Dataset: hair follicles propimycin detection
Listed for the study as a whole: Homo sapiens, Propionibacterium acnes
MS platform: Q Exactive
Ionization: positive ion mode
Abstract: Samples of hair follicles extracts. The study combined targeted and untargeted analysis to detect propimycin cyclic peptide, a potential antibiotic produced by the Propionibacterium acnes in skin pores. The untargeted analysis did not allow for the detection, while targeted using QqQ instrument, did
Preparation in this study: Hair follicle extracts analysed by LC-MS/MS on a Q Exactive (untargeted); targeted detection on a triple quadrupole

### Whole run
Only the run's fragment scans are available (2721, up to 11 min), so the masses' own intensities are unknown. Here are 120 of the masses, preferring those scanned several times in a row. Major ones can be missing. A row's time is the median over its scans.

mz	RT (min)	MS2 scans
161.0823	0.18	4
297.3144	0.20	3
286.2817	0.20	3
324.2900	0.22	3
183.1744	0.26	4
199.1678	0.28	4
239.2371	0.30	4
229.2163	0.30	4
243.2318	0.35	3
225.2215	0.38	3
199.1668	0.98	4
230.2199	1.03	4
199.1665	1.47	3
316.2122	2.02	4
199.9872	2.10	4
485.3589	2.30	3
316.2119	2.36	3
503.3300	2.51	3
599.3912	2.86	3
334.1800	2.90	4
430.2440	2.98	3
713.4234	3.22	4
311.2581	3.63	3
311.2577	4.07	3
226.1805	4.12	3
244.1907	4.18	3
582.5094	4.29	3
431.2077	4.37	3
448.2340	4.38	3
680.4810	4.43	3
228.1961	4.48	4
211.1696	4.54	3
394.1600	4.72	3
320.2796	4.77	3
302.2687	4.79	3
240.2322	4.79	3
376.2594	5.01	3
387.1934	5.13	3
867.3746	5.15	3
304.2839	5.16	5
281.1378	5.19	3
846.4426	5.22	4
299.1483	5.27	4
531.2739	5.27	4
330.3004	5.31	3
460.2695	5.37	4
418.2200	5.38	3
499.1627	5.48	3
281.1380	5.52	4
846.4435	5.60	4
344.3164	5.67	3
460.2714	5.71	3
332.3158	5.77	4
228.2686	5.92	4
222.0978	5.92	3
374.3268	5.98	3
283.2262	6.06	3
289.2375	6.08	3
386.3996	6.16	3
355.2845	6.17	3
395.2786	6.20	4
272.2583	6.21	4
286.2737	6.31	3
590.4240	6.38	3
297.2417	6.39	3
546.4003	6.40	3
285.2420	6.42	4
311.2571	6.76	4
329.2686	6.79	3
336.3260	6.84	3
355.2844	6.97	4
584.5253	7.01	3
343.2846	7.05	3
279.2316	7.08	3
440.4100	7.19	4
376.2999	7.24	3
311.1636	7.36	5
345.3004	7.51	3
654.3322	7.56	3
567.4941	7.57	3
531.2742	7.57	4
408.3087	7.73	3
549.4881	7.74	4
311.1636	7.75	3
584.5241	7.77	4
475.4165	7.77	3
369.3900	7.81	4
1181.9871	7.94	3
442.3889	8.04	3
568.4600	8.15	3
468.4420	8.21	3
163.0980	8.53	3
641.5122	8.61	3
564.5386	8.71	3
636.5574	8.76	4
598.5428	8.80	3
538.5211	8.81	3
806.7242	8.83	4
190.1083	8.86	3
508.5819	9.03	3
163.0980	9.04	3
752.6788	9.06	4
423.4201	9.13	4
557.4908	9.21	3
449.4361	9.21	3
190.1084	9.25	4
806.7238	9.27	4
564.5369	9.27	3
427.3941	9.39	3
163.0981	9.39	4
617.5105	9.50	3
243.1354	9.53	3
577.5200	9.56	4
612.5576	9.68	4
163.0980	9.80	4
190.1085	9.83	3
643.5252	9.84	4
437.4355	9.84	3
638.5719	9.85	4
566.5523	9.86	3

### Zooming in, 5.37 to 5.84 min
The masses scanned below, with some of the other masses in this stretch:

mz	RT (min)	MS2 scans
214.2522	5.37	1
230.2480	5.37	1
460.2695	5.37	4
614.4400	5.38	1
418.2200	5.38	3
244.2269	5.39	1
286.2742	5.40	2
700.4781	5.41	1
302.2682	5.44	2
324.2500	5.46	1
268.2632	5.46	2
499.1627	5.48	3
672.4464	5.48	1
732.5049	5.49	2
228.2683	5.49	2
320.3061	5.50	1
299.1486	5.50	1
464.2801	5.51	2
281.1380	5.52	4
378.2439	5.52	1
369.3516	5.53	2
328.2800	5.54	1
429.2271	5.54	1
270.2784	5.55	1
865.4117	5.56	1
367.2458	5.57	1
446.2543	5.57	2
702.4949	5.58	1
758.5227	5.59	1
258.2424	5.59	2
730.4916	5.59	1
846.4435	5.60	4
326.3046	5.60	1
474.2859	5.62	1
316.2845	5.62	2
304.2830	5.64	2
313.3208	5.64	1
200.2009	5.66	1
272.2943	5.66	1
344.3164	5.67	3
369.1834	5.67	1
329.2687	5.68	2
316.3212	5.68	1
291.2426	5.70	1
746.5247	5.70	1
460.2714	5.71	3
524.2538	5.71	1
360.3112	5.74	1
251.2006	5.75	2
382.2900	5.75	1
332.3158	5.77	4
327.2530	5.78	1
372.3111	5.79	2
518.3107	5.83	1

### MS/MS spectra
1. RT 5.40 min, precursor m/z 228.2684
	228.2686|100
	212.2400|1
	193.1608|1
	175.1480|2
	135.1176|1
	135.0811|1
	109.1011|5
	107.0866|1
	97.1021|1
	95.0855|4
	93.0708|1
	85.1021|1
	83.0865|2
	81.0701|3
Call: Ion formula probably C15H34N+.

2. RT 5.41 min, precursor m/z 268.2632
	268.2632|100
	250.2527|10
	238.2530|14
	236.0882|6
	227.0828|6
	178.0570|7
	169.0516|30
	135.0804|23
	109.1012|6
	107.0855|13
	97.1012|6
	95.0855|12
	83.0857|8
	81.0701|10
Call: Ion formula probably C17H34NO+. This ion alone may not settle the call.
Peak assignments: 81.0701: C6H9+; 83.0857: C6H11+; 95.0855: C7H11+; 97.1012: C7H13+; 107.0855: C8H11+; 109.1012: C8H13+; 238.2530: C16H32N+ (CH2O lost); 250.2527: C17H32N+ (H2O lost); 268.2632: C17H34NO+ (precursor)

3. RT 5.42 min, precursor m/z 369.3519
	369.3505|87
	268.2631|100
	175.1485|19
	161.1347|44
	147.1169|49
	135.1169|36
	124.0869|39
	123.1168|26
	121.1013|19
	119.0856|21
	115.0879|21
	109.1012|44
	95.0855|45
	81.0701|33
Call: Ion formula probably C27H45+.
Peak assignments: 81.0701: C6H9+; 95.0855: C7H11+; 109.1012: C8H13+; 119.0856: C9H11+; 147.1169: C11H15+; 175.1485: C13H19+; 369.3505: C27H45+ (precursor)

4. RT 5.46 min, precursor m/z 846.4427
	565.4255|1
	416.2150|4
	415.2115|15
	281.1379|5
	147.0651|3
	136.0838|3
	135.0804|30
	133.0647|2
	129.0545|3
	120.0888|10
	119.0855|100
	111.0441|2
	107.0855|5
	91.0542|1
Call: Ion formula probably C48H64NO12+. This ion alone may not settle the call.
Peak assignments: 107.0855: C8H11+; 119.0855: C9H11+; 135.0804: C9H11O+; 281.1379: C15H21O5+; 415.2115: C24H31O6+

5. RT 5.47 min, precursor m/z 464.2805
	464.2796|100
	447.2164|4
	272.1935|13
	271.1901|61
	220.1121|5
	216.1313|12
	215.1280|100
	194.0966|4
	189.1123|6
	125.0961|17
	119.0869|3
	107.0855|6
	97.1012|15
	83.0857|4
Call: Fragments with one fitting formula: 107.0855 C8H11+, 97.1012 C7H13+.

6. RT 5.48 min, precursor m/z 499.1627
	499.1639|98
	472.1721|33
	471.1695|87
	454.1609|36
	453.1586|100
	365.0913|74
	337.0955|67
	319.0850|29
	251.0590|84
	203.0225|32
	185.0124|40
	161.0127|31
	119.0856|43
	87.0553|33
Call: Reads as metal adduct ion.

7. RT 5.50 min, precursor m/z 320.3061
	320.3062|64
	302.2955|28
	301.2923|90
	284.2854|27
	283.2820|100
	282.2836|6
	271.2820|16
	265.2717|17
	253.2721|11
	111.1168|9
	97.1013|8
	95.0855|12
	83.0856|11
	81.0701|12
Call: Fragments with one fitting formula: 111.1168 C8H15+, 97.1013 C7H13+, 95.0855 C7H11+, 83.0856 C6H11+, 81.0701 C6H9+.

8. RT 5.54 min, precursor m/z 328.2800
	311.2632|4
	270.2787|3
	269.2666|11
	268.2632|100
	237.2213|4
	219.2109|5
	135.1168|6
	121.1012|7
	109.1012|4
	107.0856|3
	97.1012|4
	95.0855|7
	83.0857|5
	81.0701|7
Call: Fragments with one fitting formula: 95.0855 C7H11+, 81.0701 C6H9+.

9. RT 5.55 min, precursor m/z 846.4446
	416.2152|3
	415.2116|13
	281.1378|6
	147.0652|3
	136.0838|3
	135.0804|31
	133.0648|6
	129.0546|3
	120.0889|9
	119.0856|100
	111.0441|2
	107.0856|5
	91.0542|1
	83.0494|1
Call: Ion formula probably C48H64NO12+. This ion alone may not settle the call.
Peak assignments: 107.0856: C8H11+; 119.0856: C9H11+; 133.0648: C9H9O+; 135.0804: C9H11O+; 281.1378: C15H21O5+; 415.2116: C24H31O6+

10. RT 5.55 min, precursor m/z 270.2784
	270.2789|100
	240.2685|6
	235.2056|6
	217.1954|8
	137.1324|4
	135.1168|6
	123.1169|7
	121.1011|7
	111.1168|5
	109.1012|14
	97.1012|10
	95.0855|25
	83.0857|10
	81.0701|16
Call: Ion formula probably C17H36NO+.
Peak assignments: 81.0701: C6H9+; 83.0857: C6H11+; 95.0855: C7H11+; 97.1012: C7H13+; 109.1012: C8H13+; 111.1168: C8H15+; 137.1324: C10H17+; 240.2685: C16H34N+ (CH2O lost); 270.2789: C17H36NO+ (precursor)

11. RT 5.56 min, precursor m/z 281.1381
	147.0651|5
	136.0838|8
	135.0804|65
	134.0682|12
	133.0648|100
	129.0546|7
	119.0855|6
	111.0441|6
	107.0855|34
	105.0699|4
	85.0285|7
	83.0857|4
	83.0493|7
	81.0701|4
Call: Ion formula probably C15H21O5+.
Peak assignments: 83.0493: C5H7O+; 83.0857: C6H11+; 85.0285: C4H5O2+; 105.0699: C8H9+; 107.0855: C8H11+; 111.0441: C6H7O2+; 119.0855: C9H11+; 129.0546: C6H9O3+; 133.0648: C9H9O+; 135.0804: C9H11O+; 147.0651: C6H11O4+

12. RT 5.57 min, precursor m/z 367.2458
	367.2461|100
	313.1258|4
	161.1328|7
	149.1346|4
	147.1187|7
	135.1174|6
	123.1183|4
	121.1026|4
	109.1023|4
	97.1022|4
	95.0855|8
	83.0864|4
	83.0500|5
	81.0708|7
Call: Ion formula probably C19H36NaO5+. This scan alone may not settle the call.

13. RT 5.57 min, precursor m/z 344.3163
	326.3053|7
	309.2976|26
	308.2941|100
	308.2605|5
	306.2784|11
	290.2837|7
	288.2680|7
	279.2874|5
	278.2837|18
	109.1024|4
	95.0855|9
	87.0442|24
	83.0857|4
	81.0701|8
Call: The ion is C20H42NO3+.
Peak assignments: 81.0701: C6H9+; 83.0857: C6H11+; 87.0442: C4H7O2+; 95.0855: C7H11+; 278.2837: C19H36N+; 290.2837: C20H36N+ (3 H2O lost); 308.2941: C20H38NO+ (2 H2O lost); 326.3053: C20H40NO2+ (H2O lost)

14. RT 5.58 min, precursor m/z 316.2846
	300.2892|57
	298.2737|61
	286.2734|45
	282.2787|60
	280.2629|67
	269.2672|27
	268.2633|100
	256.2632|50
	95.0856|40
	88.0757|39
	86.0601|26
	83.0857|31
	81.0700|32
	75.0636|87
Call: Losses from the precursor: H2O to 298.2737, CH2O to 286.2734, 2 H2O to 280.2629, C2H4O2 to 256.2632. Fragments with one fitting formula: 95.0856 C7H11+, 88.0757 C4H10NO+, 86.0601 C4H8NO+, 83.0857 C6H11+, 81.0700 C6H9+.

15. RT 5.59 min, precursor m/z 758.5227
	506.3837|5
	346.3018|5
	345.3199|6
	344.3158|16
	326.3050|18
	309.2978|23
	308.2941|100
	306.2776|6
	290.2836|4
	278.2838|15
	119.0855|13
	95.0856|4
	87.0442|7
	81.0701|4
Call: Fragments with one fitting formula: 119.0855 C9H11+, 87.0442 C4H7O2+.

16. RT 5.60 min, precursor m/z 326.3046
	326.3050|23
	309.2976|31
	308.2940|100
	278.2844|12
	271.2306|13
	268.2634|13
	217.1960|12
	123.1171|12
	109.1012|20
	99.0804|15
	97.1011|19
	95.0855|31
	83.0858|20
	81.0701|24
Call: The ion is C20H40NO2+.
Peak assignments: 81.0701: C6H9+; 83.0858: C6H11+; 95.0855: C7H11+; 97.1011: C7H13+; 99.0804: C6H11O+; 109.1012: C8H13+; 268.2634: C17H34NO+ (C3H6O lost); 278.2844: C19H36N+ (CH4O2 lost); 308.2940: C20H38NO+ (H2O lost); 326.3050: C20H40NO2+ (precursor)

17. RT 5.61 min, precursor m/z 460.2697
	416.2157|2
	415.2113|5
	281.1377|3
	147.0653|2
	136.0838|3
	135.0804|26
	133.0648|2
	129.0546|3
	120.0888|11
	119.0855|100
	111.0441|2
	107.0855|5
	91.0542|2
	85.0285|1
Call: Fragments with one fitting formula: 119.0855 C9H11+, 107.0855 C8H11+. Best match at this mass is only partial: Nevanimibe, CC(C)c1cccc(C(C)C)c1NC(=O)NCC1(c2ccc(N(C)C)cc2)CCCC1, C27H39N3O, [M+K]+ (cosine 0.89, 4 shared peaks).

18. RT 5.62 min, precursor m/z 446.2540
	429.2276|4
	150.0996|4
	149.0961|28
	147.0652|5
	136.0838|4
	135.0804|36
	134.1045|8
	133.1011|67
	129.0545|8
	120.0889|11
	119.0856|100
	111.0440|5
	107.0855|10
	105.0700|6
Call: Ion C25H36NO6+, likely [M+NH4]+ of C25H32O6; structure open.
Peak assignments: 105.0700: C8H9+; 107.0855: C8H11+; 111.0440: C6H7O2+; 119.0856: C9H11+; 129.0545: C6H9O3+; 133.1011: C10H13+; 135.0804: C9H11O+; 147.0652: C6H11O4+; 149.0961: C10H13O+; 429.2276: C25H33O6+ (NH3 lost)
Ranked candidates for C25H32O6 [M+NH4]+: Cc1ccc(C2OC3COC(c4ccc(C(C)C)cc4)OC3C(C(O)CO)O2)cc1C, p=12%; Cc1ccc(C2OCC3OC(c4ccc(C(C)C)cc4)OC(C(O)CO)C3O2)cc1C, p=4%; other, p=84%

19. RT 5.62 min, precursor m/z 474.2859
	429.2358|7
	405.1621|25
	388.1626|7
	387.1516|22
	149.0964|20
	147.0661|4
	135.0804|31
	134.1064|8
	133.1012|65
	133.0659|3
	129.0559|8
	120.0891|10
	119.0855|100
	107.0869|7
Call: Fragments with one fitting formula: 149.0964 C10H13O+, 133.1012 C10H13+, 119.0855 C9H11+.

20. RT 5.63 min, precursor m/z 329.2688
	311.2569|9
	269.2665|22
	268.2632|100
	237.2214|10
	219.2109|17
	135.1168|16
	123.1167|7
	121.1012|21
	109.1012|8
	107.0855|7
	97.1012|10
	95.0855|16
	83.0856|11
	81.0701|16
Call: The ion is C19H37O4+.

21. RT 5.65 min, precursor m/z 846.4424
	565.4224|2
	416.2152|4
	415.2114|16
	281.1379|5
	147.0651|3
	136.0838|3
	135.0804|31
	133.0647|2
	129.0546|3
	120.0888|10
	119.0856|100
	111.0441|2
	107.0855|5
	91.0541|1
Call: Ion formula probably C48H64NO12+. This ion alone may not settle the call.
Peak assignments: 107.0855: C8H11+; 119.0856: C9H11+; 135.0804: C9H11O+; 281.1379: C15H21O5+; 415.2114: C24H31O6+

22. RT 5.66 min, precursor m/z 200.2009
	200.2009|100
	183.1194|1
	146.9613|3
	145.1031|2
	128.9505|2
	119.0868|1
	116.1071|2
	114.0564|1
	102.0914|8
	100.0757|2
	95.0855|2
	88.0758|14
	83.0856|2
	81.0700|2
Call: Ion C12H26NO+, likely [M+H]+ of C12H25NO; structure open.
Peak assignments: 81.0700: C6H9+; 83.0856: C6H11+; 88.0758: C4H10NO+; 95.0855: C7H11+; 100.0757: C5H10NO+; 102.0914: C5H12NO+ (C7H14 lost); 116.1071: C6H14NO+ (C6H12 lost); 200.2009: C12H26NO+ (precursor)

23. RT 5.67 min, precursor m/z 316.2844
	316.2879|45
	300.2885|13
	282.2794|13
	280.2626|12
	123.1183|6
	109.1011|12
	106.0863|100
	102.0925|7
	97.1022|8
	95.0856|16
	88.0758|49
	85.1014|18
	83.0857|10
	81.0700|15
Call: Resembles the [M+H]+ spectrum of Thr-C14:0 (CCCCCCCCCCCCCC(=O)NC(C(=O)O)C(C)O, m/z 330.2639); the precursor differs by +H2 -O. 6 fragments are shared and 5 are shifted. Ion C18H38NO3+, neutral C18H37NO3. The scaffold is a hypothesis.
Peak assignments: 81.0700: C6H9+; 85.1014: C6H13+; 88.0758: C4H10NO+; 95.0856: C7H11+; 97.1022: C7H13+; 106.0863: C4H12NO2+; 109.1011: C8H13+; 316.2879: C18H38NO3+ (precursor)

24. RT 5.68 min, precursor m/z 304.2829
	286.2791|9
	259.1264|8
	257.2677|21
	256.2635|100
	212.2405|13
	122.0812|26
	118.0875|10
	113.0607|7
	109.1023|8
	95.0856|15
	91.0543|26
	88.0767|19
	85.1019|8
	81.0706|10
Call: Fragments with one fitting formula: 122.0812 C4H12NO3+, 95.0856 C7H11+, 91.0543 C7H7+, 85.1019 C6H13+, 81.0706 C6H9+. Often a marker: 91.0543 (benzyl or tropylium); isomers are possible.

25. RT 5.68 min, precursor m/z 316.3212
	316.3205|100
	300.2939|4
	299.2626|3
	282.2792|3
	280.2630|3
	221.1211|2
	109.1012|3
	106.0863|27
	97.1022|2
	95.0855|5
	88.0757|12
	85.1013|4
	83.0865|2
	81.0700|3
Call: The ion is C19H42NO2+.
Peak assignments: 81.0700: C6H9+; 83.0865: C6H11+; 85.1013: C6H13+; 88.0757: C4H10NO+; 95.0855: C7H11+; 97.1022: C7H13+; 106.0863: C4H12NO2+; 109.1012: C8H13+; 282.2792: C18H36NO+; 316.3205: C19H42NO2+ (precursor)

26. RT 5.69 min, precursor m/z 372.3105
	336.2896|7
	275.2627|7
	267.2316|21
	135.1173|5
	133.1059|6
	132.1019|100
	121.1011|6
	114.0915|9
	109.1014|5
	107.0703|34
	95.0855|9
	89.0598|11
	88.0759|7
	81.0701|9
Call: Candidate ion formulas, none certain: C21H42NO4+, score 0.79. If C21H42NO4+: assigned ions: 336.2896 C21H38NO2+, 267.2316 C17H31O2+, 132.1019 C6H14NO2+, 114.0915 C6H12NO+, 109.1014 C8H13+, 107.0703 C4H11O3+, 95.0855 C7H11+, 88.0759 C4H10NO+, 81.0701 C6H9+.

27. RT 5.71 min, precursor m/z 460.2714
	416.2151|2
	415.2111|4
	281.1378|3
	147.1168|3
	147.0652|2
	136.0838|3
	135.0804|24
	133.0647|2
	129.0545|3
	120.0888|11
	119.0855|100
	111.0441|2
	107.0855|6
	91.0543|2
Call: Fragments with one fitting formula: 119.0855 C9H11+, 107.0855 C8H11+.

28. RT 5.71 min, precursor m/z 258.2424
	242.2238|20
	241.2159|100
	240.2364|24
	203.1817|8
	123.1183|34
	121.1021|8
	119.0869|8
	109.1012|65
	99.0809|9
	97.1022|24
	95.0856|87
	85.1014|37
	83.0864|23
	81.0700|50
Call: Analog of Heptadecanoyl Ethanolamide (CCCCCCCCCCCCCCCCC(=O)NCCO); mass difference -56.0626, -C4H8. 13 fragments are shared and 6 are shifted. Likely C15H31NO2, observed as [M+H]+. The scaffold is a hypothesis.
Peak assignments: 81.0700: C6H9+; 83.0864: C6H11+; 85.1014: C6H13+; 95.0856: C7H11+; 97.1022: C7H13+; 109.1012: C8H13+; 241.2159: C15H29O2+ (NH3 lost)

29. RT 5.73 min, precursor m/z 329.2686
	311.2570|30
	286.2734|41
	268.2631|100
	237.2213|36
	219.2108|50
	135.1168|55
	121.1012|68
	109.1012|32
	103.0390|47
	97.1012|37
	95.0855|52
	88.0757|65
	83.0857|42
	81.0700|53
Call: The ion is C19H37O4+. Class: Glycerolipids.
Peak assignments: 81.0700: C6H9+; 83.0857: C6H11+; 95.0855: C7H11+; 97.1012: C7H13+; 103.0390: C4H7O3+; 109.1012: C8H13+; 219.2108: C16H27+; 237.2213: C16H29O+ (C3H8O3 lost); 311.2570: C19H35O3+ (H2O lost)

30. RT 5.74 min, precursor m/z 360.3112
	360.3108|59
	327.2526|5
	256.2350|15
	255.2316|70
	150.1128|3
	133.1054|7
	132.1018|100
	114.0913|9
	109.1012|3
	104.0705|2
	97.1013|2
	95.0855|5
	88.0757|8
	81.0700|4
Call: [M+H]+ of C20H41NO4; probably 2-[bis(2-hydroxyethyl)amino]ethyl tetradecanoate, CCCCCCCCCCCCCC(=O)OCCN(CCO)CCO or a near isomer. Class: Fatty Acyls.
Peak assignments: 88.0757: C4H10NO+; 95.0855: C7H11+; 114.0913: C6H12NO+; 132.1018: C6H14NO2+; 255.2316: C16H31O2+; 360.3108: C20H42NO4+ (precursor)

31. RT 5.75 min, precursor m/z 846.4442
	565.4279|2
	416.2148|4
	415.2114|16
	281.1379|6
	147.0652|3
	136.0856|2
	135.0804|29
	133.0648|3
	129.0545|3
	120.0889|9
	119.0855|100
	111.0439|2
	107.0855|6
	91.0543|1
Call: Ion formula probably C48H64NO12+. This ion alone may not settle the call.
Peak assignments: 107.0855: C8H11+; 119.0855: C9H11+; 135.0804: C9H11O+; 281.1379: C15H21O5+; 415.2114: C24H31O6+

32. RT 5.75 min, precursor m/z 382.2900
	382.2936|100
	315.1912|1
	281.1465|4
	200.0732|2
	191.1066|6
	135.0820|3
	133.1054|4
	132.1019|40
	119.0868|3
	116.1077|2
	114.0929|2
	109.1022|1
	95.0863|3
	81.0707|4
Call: Fragments with one fitting formula: 95.0863 C7H11+, 81.0707 C6H9+.

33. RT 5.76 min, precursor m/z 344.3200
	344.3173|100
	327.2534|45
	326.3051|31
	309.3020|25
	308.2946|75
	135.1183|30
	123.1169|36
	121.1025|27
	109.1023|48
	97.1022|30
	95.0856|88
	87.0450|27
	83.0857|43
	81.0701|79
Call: Fragments with one fitting formula: 95.0856 C7H11+, 87.0450 C4H7O2+, 83.0857 C6H11+, 81.0701 C6H9+.

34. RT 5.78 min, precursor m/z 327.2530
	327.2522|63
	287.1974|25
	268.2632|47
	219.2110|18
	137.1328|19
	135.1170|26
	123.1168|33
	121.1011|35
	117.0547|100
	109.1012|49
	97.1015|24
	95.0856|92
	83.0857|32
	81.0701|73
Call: The ion is C19H35O4+.
Peak assignments: 81.0701: C6H9+; 83.0857: C6H11+; 95.0856: C7H11+; 97.1015: C7H13+; 109.1012: C8H13+; 117.0547: C5H9O3+; 137.1328: C10H17+; 219.2110: C16H27+; 327.2522: C19H35O4+ (precursor)

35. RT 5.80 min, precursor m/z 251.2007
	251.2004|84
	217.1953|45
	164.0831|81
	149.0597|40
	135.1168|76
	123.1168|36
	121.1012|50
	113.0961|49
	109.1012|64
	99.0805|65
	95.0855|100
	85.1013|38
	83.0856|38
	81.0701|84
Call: Fragments with one fitting formula: 109.1012 C8H13+, 99.0805 C6H11O+, 95.0855 C7H11+, 85.1013 C6H13+, 83.0856 C6H11+, 81.0701 C6H9+.

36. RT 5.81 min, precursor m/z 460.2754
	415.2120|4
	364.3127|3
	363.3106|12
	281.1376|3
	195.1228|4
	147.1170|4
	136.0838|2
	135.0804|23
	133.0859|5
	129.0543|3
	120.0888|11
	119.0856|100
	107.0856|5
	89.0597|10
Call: Fragments with one fitting formula: 119.0856 C9H11+, 107.0856 C8H11+, 89.0597 C4H9O2+. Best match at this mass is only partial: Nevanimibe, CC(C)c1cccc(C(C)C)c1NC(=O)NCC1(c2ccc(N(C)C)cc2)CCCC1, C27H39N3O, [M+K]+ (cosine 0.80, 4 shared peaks).

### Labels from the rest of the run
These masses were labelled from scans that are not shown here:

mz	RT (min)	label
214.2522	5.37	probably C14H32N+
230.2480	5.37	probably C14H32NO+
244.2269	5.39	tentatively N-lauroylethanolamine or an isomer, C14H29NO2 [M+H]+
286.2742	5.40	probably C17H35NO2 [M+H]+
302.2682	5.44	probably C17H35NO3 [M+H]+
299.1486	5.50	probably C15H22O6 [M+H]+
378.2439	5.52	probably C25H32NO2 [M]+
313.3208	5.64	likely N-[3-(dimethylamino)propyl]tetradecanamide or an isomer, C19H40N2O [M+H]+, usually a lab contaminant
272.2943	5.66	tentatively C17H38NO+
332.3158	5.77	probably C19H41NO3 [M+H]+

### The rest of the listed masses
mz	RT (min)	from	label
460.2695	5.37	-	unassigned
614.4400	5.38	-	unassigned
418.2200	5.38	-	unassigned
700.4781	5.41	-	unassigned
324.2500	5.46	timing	probably [M+Na]+ of the molecule that gives 302.2682 (C17H35NO3)
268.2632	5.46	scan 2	tentatively C17H34NO+
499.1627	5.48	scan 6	probably a metal adduct ion
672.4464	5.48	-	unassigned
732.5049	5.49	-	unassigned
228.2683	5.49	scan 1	tentatively C15H34N+
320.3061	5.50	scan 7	unassigned
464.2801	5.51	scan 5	unassigned
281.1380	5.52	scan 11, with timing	probably [M+H-H2O]+ of the molecule that gives 299.1486 (C15H22O6)
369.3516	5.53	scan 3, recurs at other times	tentatively C27H45+ (perhaps background, or a peak's tail)
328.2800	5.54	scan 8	unassigned
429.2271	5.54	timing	probably [M+H]+ of the molecule that gives 446.2543 (C25H32O6)
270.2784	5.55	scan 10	tentatively C17H36NO+
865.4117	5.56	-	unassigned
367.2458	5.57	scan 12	tentatively C19H36NaO5+
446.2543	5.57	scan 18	probably C25H32O6 [M+NH4]+
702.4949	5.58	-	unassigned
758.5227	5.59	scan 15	unassigned
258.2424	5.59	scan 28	probably C15H31NO2 [M+H]+
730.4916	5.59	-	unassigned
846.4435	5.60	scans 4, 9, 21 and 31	tentatively C48H64NO12+
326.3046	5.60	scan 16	C20H40NO2+
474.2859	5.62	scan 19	unassigned
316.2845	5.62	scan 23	probably C18H37NO3 [M+H]+
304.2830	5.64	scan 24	unassigned
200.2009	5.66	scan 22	probably C12H25NO [M+H]+
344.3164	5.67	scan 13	C20H42NO3+
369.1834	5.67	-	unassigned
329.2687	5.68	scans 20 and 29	probably C19H37O4+
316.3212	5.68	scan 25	C19H42NO2+
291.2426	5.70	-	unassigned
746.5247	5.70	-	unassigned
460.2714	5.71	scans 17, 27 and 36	unassigned
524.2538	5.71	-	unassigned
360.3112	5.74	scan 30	likely 2-[bis(2-hydroxyethyl)amino]ethyl tetradecanoate or an isomer, C20H41NO4 [M+H]+, usually a lab contaminant
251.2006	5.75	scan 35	unassigned
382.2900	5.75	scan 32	unassigned
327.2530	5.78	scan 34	C19H35O4+
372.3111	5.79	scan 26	unassigned
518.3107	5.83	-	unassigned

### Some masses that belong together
- At 5.44 min, 2 masses probably come from one molecule, C17H35NO3: 302.2682 [M+H]+ and 324.2500 [M+Na]+.
- At 5.50 min, 2 masses probably come from one molecule, C15H22O6: 299.1486 [M+H]+ and 281.1380 [M+H-H2O]+.
- At 5.57 min, 2 masses probably come from one molecule, C25H32O6: 446.2543 [M+NH4]+ and 429.2271 [M+H]+.